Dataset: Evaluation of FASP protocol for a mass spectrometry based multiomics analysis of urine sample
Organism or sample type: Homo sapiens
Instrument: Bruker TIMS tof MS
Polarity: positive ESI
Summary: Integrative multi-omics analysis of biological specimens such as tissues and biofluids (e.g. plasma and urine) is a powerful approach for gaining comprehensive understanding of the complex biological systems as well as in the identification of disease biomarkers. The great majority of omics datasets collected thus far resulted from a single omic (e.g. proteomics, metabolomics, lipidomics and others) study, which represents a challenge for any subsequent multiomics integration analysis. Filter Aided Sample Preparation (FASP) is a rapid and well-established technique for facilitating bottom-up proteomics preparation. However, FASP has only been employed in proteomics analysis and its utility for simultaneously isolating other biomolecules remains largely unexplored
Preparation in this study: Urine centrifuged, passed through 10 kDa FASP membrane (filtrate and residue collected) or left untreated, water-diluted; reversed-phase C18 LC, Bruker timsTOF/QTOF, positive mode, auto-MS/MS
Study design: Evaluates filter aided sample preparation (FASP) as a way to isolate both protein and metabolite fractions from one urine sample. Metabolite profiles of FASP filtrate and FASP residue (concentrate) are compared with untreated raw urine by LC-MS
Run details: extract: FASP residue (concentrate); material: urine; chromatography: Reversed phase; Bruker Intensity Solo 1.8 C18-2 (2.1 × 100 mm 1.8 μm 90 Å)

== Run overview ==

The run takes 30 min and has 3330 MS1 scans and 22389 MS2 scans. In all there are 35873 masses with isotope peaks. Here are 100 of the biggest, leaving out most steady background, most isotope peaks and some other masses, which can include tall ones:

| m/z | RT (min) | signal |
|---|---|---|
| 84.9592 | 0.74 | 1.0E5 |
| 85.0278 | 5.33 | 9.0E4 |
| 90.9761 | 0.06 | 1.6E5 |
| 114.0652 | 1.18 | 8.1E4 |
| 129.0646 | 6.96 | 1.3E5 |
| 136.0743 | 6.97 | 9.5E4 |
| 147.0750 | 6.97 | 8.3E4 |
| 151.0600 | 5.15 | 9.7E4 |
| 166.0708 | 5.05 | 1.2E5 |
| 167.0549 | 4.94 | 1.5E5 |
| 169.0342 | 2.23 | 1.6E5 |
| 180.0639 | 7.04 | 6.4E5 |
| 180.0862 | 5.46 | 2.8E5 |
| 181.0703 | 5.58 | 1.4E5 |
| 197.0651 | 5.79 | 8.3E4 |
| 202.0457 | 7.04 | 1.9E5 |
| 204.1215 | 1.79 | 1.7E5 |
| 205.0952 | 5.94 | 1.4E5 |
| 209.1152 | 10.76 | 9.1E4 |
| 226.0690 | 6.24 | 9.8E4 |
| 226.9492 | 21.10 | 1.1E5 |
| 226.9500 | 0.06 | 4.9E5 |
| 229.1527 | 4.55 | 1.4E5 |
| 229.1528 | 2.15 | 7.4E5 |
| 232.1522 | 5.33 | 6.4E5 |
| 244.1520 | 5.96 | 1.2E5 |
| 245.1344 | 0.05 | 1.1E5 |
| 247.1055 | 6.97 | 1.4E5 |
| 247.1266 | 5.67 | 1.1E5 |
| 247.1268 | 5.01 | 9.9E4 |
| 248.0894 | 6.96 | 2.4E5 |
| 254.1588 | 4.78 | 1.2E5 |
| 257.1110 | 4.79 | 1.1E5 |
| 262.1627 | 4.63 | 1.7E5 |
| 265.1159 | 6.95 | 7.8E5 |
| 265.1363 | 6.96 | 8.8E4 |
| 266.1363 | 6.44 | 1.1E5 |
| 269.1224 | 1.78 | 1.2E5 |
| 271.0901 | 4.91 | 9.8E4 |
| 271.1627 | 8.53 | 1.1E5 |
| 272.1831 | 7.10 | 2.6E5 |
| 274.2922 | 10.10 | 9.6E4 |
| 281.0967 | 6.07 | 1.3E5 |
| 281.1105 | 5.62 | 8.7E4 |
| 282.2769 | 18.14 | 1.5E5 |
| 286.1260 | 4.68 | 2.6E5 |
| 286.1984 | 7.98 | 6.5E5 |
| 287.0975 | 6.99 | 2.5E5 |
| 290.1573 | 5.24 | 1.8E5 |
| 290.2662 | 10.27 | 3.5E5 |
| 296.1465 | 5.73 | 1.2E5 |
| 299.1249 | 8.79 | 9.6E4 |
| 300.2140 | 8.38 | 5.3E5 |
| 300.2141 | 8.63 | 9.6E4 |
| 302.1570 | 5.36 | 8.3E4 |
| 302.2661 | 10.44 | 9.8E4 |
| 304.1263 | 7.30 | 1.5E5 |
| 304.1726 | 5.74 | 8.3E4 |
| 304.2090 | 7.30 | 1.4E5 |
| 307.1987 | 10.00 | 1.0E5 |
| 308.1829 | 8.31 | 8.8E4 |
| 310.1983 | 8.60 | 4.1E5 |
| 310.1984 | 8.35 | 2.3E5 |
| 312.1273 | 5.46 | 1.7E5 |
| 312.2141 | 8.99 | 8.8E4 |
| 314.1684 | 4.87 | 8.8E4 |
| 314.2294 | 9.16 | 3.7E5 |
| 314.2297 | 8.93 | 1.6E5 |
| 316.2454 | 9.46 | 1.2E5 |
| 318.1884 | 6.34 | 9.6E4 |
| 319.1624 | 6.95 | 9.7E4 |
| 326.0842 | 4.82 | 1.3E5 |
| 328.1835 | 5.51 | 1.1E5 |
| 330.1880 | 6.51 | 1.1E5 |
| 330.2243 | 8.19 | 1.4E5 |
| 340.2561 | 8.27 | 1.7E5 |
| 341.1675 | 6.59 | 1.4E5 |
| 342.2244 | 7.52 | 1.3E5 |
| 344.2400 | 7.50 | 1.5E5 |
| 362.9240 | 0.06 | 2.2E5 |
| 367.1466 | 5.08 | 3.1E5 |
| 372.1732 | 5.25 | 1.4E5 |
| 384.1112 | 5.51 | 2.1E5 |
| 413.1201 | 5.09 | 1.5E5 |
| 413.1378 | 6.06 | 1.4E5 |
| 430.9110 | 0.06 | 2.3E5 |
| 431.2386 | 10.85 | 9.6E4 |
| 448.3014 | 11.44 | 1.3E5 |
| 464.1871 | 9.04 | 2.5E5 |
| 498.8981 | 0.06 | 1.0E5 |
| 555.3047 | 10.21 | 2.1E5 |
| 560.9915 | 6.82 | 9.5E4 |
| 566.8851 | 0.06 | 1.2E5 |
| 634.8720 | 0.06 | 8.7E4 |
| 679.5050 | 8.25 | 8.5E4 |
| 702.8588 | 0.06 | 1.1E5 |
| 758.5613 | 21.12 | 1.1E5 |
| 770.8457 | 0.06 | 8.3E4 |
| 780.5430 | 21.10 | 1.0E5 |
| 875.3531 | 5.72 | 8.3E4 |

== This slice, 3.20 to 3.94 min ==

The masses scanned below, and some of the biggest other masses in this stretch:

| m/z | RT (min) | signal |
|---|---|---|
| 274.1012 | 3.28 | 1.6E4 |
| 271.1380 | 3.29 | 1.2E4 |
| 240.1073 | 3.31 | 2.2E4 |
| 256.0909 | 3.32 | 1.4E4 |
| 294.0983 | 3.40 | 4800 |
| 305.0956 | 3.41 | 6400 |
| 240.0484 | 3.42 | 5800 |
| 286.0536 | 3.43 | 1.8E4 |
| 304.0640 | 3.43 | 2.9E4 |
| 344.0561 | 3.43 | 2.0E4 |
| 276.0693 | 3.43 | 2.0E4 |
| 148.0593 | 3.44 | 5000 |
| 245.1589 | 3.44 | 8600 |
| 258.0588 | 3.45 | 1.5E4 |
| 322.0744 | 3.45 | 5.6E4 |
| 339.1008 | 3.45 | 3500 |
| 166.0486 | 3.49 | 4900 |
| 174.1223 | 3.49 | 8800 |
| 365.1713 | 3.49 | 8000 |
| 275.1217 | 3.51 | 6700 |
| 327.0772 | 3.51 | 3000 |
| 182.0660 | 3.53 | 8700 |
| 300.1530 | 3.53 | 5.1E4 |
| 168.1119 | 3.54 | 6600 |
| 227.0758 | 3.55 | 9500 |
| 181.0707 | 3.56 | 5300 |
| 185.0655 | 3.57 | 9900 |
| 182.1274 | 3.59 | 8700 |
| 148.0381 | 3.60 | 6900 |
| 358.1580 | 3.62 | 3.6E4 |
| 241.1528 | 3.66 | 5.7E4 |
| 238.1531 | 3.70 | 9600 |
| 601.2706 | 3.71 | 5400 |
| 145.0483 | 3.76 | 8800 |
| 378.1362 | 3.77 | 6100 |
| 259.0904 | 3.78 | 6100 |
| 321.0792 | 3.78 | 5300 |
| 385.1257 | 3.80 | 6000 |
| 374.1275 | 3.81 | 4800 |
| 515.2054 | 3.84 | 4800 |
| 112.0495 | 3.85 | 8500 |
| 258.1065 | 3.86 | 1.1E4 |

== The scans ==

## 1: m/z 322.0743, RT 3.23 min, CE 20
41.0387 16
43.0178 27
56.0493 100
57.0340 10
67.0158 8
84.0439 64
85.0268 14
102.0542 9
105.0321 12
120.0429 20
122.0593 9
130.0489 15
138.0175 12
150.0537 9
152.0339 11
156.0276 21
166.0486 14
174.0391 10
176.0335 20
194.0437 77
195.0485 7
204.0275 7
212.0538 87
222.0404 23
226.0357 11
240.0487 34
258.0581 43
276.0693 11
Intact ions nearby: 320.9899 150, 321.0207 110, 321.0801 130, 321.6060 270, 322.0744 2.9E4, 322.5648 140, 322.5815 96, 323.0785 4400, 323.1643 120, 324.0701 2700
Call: C11H16NO10+; most likely C11H15NO10 as [M+H]+. No structure assigned. Class: Carboxylic acids and derivatives.
Chance of each structure for C11H15NO10 [M+H]+:
O=C(O)CCC(NC(=O)CC(O)(CC(=O)O)C(=O)O)C(=O)O (0.10)
O=C(O)CCC(NC(=O)C(O)(CC(=O)O)CC(=O)O)C(=O)O (0.07)
none of these (0.83)
Fragment ions:
41.0387: C3H5+
43.0178: C2H3O+
56.0493: C3H6N+
57.0340: C3H5O+
84.0439: C4H6NO+
85.0268: C4H5O2+
102.0542: C4H8NO2+
105.0321: C7H5O+
120.0429: C7H6NO+
122.0593: C7H8NO+
130.0489: C5H8NO3+
138.0175: C6H4NO3+
150.0537: C8H8NO2+
152.0339: C7H6NO3+
156.0276: C6H6NO4+
166.0486: C8H8NO3+
174.0391: C6H8NO5+
176.0335: C9H6NO3+
194.0437: C9H8NO4+
204.0275: C10H6NO4+
212.0538: C9H10NO5+
240.0487: C10H10NO6+
258.0581: C10H12NO7+ loss of CH2O2 + H2O
276.0693: C10H14NO8+ loss of CH2O2

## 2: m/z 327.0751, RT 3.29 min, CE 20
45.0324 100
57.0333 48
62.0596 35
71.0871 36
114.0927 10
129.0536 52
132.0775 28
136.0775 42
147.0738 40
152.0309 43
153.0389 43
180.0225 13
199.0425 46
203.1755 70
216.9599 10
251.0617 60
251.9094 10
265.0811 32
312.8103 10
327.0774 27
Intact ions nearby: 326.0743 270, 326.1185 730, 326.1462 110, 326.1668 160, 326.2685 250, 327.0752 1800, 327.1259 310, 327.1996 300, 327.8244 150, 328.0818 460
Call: Low-mass fragments fit 129.0536 C6H9O3+, 62.0596 C2H8NO+, 57.0333 C3H5O+.

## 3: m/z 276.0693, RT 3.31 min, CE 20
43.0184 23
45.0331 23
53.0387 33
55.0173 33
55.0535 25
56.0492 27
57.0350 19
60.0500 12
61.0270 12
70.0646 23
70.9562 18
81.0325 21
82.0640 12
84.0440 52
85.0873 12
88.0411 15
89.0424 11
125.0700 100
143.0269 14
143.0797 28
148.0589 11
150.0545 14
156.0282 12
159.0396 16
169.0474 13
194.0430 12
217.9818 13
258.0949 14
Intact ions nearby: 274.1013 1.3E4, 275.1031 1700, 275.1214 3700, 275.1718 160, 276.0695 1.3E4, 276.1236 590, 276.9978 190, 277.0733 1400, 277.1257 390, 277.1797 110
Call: Elutes with scan 1, whose fragments include this mass, so it may be a piece formed before the scan. From this scan alone: Low-mass fragments fit 156.0282 C6H6NO4+, 125.0700 C6H9N2O+, 84.0440 C4H6NO+, 82.0640 C5H8N+, 81.0325 C5H5O+, 70.0646 C4H8N+, 56.0492 C3H6N+, 55.0535 C4H7+, 55.0173 C3H3O+, 53.0387 C4H5+, 45.0331 C2H5O+.

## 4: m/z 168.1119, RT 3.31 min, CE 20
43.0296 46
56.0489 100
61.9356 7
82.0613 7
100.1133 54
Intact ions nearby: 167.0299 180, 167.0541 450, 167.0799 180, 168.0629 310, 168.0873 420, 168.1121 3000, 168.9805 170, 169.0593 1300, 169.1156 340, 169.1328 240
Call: Best ion formula, uncertain: C8H14N3O+. A better scan would help confirm this.
Fragment ions:
56.0489: C3H6N+

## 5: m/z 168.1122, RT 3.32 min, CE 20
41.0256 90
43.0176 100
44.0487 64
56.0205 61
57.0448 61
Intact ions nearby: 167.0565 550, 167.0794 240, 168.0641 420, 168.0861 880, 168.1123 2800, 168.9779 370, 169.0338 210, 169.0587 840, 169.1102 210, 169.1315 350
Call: Best ion formula, uncertain: C8H14N3O+. A better scan would help confirm this.
Fragment ions:
43.0176: C2H3O+
44.0487: C2H6N+
57.0448: C2H5N2+

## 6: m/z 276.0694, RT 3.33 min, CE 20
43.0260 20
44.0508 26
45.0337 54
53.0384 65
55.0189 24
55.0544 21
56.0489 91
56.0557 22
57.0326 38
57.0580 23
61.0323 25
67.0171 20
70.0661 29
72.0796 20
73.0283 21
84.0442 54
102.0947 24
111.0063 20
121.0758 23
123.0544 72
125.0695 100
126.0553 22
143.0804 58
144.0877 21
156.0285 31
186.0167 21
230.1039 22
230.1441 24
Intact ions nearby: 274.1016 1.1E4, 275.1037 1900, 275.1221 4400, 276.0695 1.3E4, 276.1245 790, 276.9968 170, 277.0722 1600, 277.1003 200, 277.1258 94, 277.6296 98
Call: Comes out with scan 1, which has this ion among its fragments, so it may be a piece broken off in the ion source. Going by this scan only: Low-mass fragments fit 156.0285 C6H6NO4+, 123.0544 C6H7N2O+, 84.0442 C4H6NO+, 73.0283 C3H5O2+, 67.0171 C4H3O+, 57.0326 C3H5O+, 56.0489 C3H6N+, 53.0384 C4H5+.

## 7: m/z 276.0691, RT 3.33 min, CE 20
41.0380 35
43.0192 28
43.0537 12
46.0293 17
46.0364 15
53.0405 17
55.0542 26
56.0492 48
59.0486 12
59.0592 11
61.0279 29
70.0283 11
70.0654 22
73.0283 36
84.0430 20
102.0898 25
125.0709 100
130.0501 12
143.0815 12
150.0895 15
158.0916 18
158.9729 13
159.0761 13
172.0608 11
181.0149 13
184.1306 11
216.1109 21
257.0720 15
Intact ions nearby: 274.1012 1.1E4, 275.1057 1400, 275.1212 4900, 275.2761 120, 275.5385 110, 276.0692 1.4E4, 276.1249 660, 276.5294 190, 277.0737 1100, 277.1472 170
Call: Comes out with scan 1, whose fragments include this mass, so it may be a piece broken off in the ion source. Going by this scan only: Low-mass fragments fit 73.0283 C3H5O2+, 70.0283 C3H4NO+, 61.0279 C2H5O2+, 59.0486 C3H7O+, 56.0492 C3H6N+, 55.0542 C4H7+, 43.0537 C3H7+, 41.0380 C3H5+.

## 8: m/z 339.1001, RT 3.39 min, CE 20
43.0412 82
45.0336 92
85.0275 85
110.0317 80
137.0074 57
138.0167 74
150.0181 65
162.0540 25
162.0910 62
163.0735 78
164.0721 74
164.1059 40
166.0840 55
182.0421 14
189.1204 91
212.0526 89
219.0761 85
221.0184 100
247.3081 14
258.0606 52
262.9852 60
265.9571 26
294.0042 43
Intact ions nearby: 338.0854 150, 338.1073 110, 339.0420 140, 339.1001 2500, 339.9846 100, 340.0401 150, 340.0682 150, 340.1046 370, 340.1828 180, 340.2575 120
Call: Ion formula C11H19N2O10+; adduct and structure open. Another ion of the same compound would help confirm this.
Fragment ions:
45.0336: C2H5O+
85.0275: C4H5O2+
137.0074: C3H5O6+
138.0167: C6H4NO3+
150.0181: C7H4NO3+
162.0540: C9H8NO2+
162.0910: C10H12NO+
163.0735: C10H11O2+
164.1059: C10H14NO+
221.0184: C9H5N2O5+

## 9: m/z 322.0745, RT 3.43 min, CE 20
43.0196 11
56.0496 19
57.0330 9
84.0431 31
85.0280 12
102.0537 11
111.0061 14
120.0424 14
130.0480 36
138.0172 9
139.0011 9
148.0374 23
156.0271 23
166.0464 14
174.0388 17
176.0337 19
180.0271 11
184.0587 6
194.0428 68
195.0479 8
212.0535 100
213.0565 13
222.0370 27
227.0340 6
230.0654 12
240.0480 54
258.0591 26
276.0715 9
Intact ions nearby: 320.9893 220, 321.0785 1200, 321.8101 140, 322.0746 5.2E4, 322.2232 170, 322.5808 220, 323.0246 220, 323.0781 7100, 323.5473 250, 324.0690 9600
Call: C11H16NO10+; most likely C11H15NO10 as [M+H]+. No structure assigned. Class: Carboxylic acids and derivatives.
Fragment ions:
56.0496: C3H6N+
57.0330: C3H5O+
84.0431: C4H6NO+
85.0280: C4H5O2+
102.0537: C4H8NO2+
111.0061: C5H3O3+
130.0480: C5H8NO3+
138.0172: C6H4NO3+
148.0374: C8H6NO2+
156.0271: C6H6NO4+
174.0388: C6H8NO5+
176.0337: C9H6NO3+
180.0271: C8H6NO4+
184.0587: C8H10NO4+
194.0428: C9H8NO4+
212.0535: C9H10NO5+
240.0480: C10H10NO6+
258.0591: C10H12NO7+ loss of CH2O2 + H2O

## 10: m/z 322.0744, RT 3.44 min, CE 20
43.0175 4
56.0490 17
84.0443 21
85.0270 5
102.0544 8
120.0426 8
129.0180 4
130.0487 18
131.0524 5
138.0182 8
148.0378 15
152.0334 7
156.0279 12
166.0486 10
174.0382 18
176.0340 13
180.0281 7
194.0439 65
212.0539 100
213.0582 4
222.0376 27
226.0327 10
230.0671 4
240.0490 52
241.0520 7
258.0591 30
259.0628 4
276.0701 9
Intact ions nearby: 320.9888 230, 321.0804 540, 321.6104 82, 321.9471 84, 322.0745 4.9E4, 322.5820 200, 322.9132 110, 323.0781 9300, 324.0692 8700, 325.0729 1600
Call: C11H16NO10+; most likely C11H15NO10 as [M+H]+. No structure assigned. Class: Carboxylic acids and derivatives.
Fragment ions:
43.0175: C2H3O+
56.0490: C3H6N+
84.0443: C4H6NO+
85.0270: C4H5O2+
102.0544: C4H8NO2+
120.0426: C7H6NO+
129.0180: C5H5O4+
130.0487: C5H8NO3+
138.0182: C6H4NO3+
148.0378: C8H6NO2+
152.0334: C7H6NO3+
156.0279: C6H6NO4+
166.0486: C8H8NO3+
174.0382: C6H8NO5+
180.0281: C8H6NO4+
194.0439: C9H8NO4+
212.0539: C9H10NO5+
222.0376: C10H8NO5+
226.0327: C9H8NO6+
240.0490: C10H10NO6+
258.0591: C10H12NO7+ loss of CH2O2 + H2O
276.0701: C10H14NO8+ loss of CH2O2

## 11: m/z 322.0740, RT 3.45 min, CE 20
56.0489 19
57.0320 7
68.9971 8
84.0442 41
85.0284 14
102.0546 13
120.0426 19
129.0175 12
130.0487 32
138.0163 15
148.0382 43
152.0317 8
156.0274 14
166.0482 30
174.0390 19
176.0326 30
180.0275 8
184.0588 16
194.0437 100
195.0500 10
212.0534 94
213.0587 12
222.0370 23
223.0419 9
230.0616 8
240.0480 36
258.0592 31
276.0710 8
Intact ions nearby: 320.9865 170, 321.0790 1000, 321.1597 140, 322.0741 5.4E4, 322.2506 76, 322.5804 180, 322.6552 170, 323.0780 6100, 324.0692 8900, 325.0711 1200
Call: C11H16NO10+; most likely C11H15NO10 as [M+H]+. No structure assigned. Class: Carboxylic acids and derivatives.
Fragment ions:
56.0489: C3H6N+
68.9971: C3HO2+
84.0442: C4H6NO+
85.0284: C4H5O2+
102.0546: C4H8NO2+
120.0426: C7H6NO+
129.0175: C5H5O4+
130.0487: C5H8NO3+
148.0382: C8H6NO2+
156.0274: C6H6NO4+
166.0482: C8H8NO3+
174.0390: C6H8NO5+
176.0326: C9H6NO3+
180.0275: C8H6NO4+
184.0588: C8H10NO4+
194.0437: C9H8NO4+
212.0534: C9H10NO5+
240.0480: C10H10NO6+
258.0592: C10H12NO7+ loss of CH2O2 + H2O

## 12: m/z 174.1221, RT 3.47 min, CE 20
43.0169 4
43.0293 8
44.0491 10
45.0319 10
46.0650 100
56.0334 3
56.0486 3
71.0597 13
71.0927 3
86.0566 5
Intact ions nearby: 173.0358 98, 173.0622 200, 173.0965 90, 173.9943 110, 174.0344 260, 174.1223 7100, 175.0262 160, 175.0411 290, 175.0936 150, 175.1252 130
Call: C7H16N3O2+; most likely C7H15N3O2 as [M+H]+. No structure assigned.
Chance of each structure for C7H15N3O2 [M+H]+:
4-[[amino(dimethylamino)methylidene]amino]butanoic acid, CN(C)C(N)=NCCCC(=O)O (0.39)
none of these (0.61)
Fragment ions:
43.0169: C2H3O+
44.0491: C2H6N+
46.0650: C2H8N+
71.0597: C3H7N2+

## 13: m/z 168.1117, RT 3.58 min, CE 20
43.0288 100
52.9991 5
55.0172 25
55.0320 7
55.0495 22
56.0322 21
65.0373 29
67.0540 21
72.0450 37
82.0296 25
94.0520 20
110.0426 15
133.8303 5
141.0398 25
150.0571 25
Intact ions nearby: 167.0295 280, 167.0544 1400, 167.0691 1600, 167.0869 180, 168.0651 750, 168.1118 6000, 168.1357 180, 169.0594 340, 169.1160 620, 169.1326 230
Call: Low-mass fragments fit 67.0540 C5H7+, 55.0172 C3H3O+.

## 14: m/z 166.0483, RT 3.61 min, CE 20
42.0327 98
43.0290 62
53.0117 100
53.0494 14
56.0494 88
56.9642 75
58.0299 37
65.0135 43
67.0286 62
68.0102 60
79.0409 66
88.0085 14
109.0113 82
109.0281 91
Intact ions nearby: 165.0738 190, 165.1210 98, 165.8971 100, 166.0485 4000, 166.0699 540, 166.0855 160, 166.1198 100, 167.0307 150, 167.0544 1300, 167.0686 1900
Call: This mass peaks at the same time as that of scan 1, whose fragments include this mass, so it may be a piece broken off in the ion source. Going by this scan only: Low-mass fragments fit 109.0281 C6H5O2+, 56.0494 C3H6N+.

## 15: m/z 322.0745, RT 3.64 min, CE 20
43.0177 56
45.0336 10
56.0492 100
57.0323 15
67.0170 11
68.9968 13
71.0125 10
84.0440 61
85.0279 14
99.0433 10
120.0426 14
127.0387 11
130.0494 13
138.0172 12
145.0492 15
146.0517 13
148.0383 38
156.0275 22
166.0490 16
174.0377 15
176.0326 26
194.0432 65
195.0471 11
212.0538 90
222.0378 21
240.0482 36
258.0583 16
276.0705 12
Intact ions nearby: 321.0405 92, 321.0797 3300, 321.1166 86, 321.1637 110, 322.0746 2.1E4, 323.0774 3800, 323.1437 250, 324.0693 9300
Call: C11H16NO10+; most likely C11H15NO10 as [M+H]+. No structure assigned. Class: Carboxylic acids and derivatives.
Chance of each structure for C11H15NO10 [M+H]+:
O=C(O)CCC(NC(=O)CC(O)(CC(=O)O)C(=O)O)C(=O)O (0.10)
O=C(O)CCC(NC(=O)C(O)(CC(=O)O)CC(=O)O)C(=O)O (0.07)
none of these (0.83)
Fragment ions:
43.0177: C2H3O+
45.0336: C2H5O+
56.0492: C3H6N+
57.0323: C3H5O+
67.0170: C4H3O+
68.9968: C3HO2+
71.0125: C3H3O2+
84.0440: C4H6NO+
85.0279: C4H5O2+
99.0433: C5H7O2+
120.0426: C7H6NO+
127.0387: C6H7O3+
130.0494: C5H8NO3+
138.0172: C6H4NO3+
145.0492: C6H9O4+
148.0383: C8H6NO2+
156.0275: C6H6NO4+
166.0490: C8H8NO3+
174.0377: C6H8NO5+
176.0326: C9H6NO3+
194.0432: C9H8NO4+
212.0538: C9H10NO5+
222.0378: C10H8NO5+
240.0482: C10H10NO6+
258.0583: C10H12NO7+ loss of CH2O2 + H2O

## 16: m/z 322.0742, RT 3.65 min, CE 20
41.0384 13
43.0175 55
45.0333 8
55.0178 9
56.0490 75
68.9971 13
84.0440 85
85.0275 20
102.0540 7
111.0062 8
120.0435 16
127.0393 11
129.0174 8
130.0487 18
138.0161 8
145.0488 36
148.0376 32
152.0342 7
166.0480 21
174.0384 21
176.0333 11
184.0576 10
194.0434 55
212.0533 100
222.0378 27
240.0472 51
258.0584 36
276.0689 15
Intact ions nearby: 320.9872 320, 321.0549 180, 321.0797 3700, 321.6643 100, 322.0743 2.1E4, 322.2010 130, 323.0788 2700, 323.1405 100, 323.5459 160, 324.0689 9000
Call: C11H16NO10+; most likely C11H15NO10 as [M+H]+. No structure assigned. Class: Carboxylic acids and derivatives.
Chance of each structure for C11H15NO10 [M+H]+:
O=C(O)CCC(NC(=O)CC(O)(CC(=O)O)C(=O)O)C(=O)O (0.10)
O=C(O)CCC(NC(=O)C(O)(CC(=O)O)CC(=O)O)C(=O)O (0.07)
none of these (0.83)
Fragment ions:
41.0384: C3H5+
43.0175: C2H3O+
45.0333: C2H5O+
55.0178: C3H3O+
56.0490: C3H6N+
68.9971: C3HO2+
84.0440: C4H6NO+
85.0275: C4H5O2+
102.0540: C4H8NO2+
111.0062: C5H3O3+
120.0435: C7H6NO+
129.0174: C5H5O4+
130.0487: C5H8NO3+
145.0488: C6H9O4+
148.0376: C8H6NO2+
166.0480: C8H8NO3+
174.0384: C6H8NO5+
176.0333: C9H6NO3+
194.0434: C9H8NO4+
212.0533: C9H10NO5+
222.0378: C10H8NO5+
258.0584: C10H12NO7+ loss of CH2O2 + H2O
276.0689: C10H14NO8+ loss of CH2O2

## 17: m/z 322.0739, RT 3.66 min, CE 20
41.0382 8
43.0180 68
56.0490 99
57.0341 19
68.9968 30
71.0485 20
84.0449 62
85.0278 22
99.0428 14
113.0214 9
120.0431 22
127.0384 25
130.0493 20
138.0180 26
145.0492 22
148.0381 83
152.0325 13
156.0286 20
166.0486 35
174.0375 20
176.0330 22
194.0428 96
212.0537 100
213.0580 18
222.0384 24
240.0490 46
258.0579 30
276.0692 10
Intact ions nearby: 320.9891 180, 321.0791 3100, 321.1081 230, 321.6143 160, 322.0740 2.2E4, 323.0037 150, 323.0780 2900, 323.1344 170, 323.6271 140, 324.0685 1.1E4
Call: C11H16NO10+; most likely C11H15NO10 as [M+H]+. No structure assigned. Class: Carboxylic acids and derivatives.
Chance of each structure for C11H15NO10 [M+H]+:
O=C(O)CCC(NC(=O)CC(O)(CC(=O)O)C(=O)O)C(=O)O (0.10)
O=C(O)CCC(NC(=O)C(O)(CC(=O)O)CC(=O)O)C(=O)O (0.07)
none of these (0.83)
Fragment ions:
41.0382: C3H5+
43.0180: C2H3O+
56.0490: C3H6N+
68.9968: C3HO2+
71.0485: C4H7O+
85.0278: C4H5O2+
99.0428: C5H7O2+
120.0431: C7H6NO+
127.0384: C6H7O3+
130.0493: C5H8NO3+
138.0180: C6H4NO3+
145.0492: C6H9O4+
148.0381: C8H6NO2+
152.0325: C7H6NO3+
156.0286: C6H6NO4+
166.0486: C8H8NO3+
174.0375: C6H8NO5+
176.0330: C9H6NO3+
194.0428: C9H8NO4+
212.0537: C9H10NO5+
222.0384: C10H8NO5+
240.0490: C10H10NO6+
276.0692: C10H14NO8+ loss of CH2O2

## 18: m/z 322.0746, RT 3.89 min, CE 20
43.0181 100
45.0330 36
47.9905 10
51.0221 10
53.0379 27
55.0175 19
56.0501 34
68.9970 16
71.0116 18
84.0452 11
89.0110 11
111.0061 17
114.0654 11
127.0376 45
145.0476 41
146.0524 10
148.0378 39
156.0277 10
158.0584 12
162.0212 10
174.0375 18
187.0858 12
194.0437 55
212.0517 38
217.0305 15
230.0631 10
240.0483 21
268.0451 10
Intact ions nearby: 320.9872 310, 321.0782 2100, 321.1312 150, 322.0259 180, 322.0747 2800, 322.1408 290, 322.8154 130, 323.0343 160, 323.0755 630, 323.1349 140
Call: C11H16NO10+; most likely C11H15NO10 as [M+H]+. No structure assigned. Class: Carboxylic acids and derivatives. A better scan would help confirm this.
Chance of each structure for C11H15NO10 [M+H]+:
O=C(O)CCC(NC(=O)CC(O)(CC(=O)O)C(=O)O)C(=O)O (0.08)
O=C(O)CCC(NC(=O)C(O)(CC(=O)O)CC(=O)O)C(=O)O (0.06)
none of these (0.86)
Fragment ions:
43.0181: C2H3O+
45.0330: C2H5O+
51.0221: C4H3+
53.0379: C4H5+
55.0175: C3H3O+
68.9970: C3HO2+
71.0116: C3H3O2+
111.0061: C5H3O3+
127.0376: C6H7O3+
145.0476: C6H9O4+
148.0378: C8H6NO2+
156.0277: C6H6NO4+
158.0584: C10H8NO+
174.0375: C6H8NO5+
194.0437: C9H8NO4+
240.0483: C10H10NO6+

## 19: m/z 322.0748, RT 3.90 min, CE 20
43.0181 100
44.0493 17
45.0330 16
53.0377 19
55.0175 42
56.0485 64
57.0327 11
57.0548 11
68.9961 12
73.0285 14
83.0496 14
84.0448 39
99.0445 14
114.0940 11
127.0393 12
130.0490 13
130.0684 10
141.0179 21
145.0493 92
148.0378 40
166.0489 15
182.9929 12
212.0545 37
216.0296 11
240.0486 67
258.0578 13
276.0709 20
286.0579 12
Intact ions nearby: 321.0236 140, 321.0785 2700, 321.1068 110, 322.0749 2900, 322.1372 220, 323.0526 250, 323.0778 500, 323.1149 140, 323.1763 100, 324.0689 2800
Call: C11H16NO10+; most likely C11H15NO10 as [M+H]+. No structure assigned. Class: Carboxylic acids and derivatives. A better scan would help confirm this.
Chance of each structure for C11H15NO10 [M+H]+:
O=C(O)CCC(NC(=O)CC(O)(CC(=O)O)C(=O)O)C(=O)O (0.09)
O=C(O)CCC(NC(=O)C(O)(CC(=O)O)CC(=O)O)C(=O)O (0.06)
none of these (0.85)
Fragment ions:
43.0181: C2H3O+
44.0493: C2H6N+
45.0330: C2H5O+
53.0377: C4H5+
55.0175: C3H3O+
56.0485: C3H6N+
57.0327: C3H5O+
68.9961: C3HO2+
73.0285: C3H5O2+
130.0490: C5H8NO3+
141.0179: C6H5O4+
145.0493: C6H9O4+
148.0378: C8H6NO2+
166.0489: C8H8NO3+
212.0545: C9H10NO5+
240.0486: C10H10NO6+

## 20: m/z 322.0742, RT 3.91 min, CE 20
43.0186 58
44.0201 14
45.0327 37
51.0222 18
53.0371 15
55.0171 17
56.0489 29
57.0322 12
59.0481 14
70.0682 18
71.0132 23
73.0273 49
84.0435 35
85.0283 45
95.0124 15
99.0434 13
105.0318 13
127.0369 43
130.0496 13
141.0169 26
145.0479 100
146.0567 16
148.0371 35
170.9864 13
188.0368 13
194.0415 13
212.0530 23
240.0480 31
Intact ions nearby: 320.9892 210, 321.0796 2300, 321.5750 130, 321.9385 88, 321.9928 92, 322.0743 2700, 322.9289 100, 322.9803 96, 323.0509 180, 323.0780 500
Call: C11H16NO10+; most likely C11H15NO10 as [M+H]+. No structure assigned. Class: Carboxylic acids and derivatives. A better scan would help confirm this.
Chance of each structure for C11H15NO10 [M+H]+:
O=C(O)CCC(NC(=O)CC(O)(CC(=O)O)C(=O)O)C(=O)O (0.09)
O=C(O)CCC(NC(=O)C(O)(CC(=O)O)CC(=O)O)C(=O)O (0.06)
none of these (0.85)
Fragment ions:
45.0327: C2H5O+
51.0222: C4H3+
55.0171: C3H3O+
56.0489: C3H6N+
57.0322: C3H5O+
59.0481: C3H7O+
71.0132: C3H3O2+
73.0273: C3H5O2+
84.0435: C4H6NO+
85.0283: C4H5O2+
95.0124: C5H3O2+
99.0434: C5H7O2+
105.0318: C7H5O+
130.0496: C5H8NO3+
141.0169: C6H5O4+
145.0479: C6H9O4+
212.0530: C9H10NO5+
240.0480: C10H10NO6+

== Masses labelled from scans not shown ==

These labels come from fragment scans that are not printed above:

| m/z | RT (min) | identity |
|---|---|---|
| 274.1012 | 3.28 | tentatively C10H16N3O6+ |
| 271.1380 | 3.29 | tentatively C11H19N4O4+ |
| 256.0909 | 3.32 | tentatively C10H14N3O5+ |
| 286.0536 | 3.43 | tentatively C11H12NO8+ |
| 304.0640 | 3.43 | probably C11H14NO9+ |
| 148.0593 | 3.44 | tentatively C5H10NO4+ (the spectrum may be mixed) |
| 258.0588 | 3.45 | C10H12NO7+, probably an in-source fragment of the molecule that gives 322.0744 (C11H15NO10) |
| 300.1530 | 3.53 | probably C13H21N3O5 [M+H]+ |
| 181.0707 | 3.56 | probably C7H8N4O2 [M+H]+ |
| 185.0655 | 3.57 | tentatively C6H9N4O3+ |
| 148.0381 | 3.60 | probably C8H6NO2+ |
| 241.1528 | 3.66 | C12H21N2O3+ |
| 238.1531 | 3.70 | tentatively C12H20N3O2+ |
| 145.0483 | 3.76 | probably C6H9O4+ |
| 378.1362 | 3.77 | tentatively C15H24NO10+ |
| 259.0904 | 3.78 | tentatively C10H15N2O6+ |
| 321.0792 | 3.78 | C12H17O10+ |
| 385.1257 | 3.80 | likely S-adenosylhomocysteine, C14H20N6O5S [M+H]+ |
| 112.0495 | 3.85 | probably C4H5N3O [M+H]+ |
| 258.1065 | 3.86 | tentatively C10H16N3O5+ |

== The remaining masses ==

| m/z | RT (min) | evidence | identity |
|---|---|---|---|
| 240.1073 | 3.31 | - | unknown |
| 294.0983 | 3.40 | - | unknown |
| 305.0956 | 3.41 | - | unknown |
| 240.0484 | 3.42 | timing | probably an in-source fragment of the molecule that gives 322.0744 (C11H15NO10) |
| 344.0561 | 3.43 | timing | probably [M+Na]+ of the molecule that gives 322.0744 (C11H15NO10) |
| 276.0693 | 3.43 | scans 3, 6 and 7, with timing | probably an in-source fragment of the molecule that gives 322.0744 (C11H15NO10) |
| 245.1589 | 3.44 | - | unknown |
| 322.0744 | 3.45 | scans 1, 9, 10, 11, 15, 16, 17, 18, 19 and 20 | probably C11H15NO10 [M+H]+ |
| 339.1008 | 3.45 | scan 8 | probably C11H19N2O10+ |
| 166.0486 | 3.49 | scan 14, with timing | probably an in-source fragment of the molecule that gives 322.0744 (C11H15NO10) |
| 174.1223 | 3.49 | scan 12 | probably C7H15N3O2 [M+H]+ |
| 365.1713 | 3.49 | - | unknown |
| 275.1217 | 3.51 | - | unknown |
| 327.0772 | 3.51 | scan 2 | unknown |
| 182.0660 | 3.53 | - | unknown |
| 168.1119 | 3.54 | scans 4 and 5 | tentatively C8H14N3O+ |
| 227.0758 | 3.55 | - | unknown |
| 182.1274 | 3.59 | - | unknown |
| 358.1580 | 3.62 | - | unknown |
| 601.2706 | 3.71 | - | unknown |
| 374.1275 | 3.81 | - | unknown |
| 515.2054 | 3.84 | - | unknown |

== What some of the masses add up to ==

- At 3.45 min, 6 masses probably come from one molecule, C11H15NO10: 322.0744 [M+H]+, 344.0561 [M+Na]+, 166.0486 fragment, 240.0484 fragment, 258.0588 fragment and 276.0693 fragment.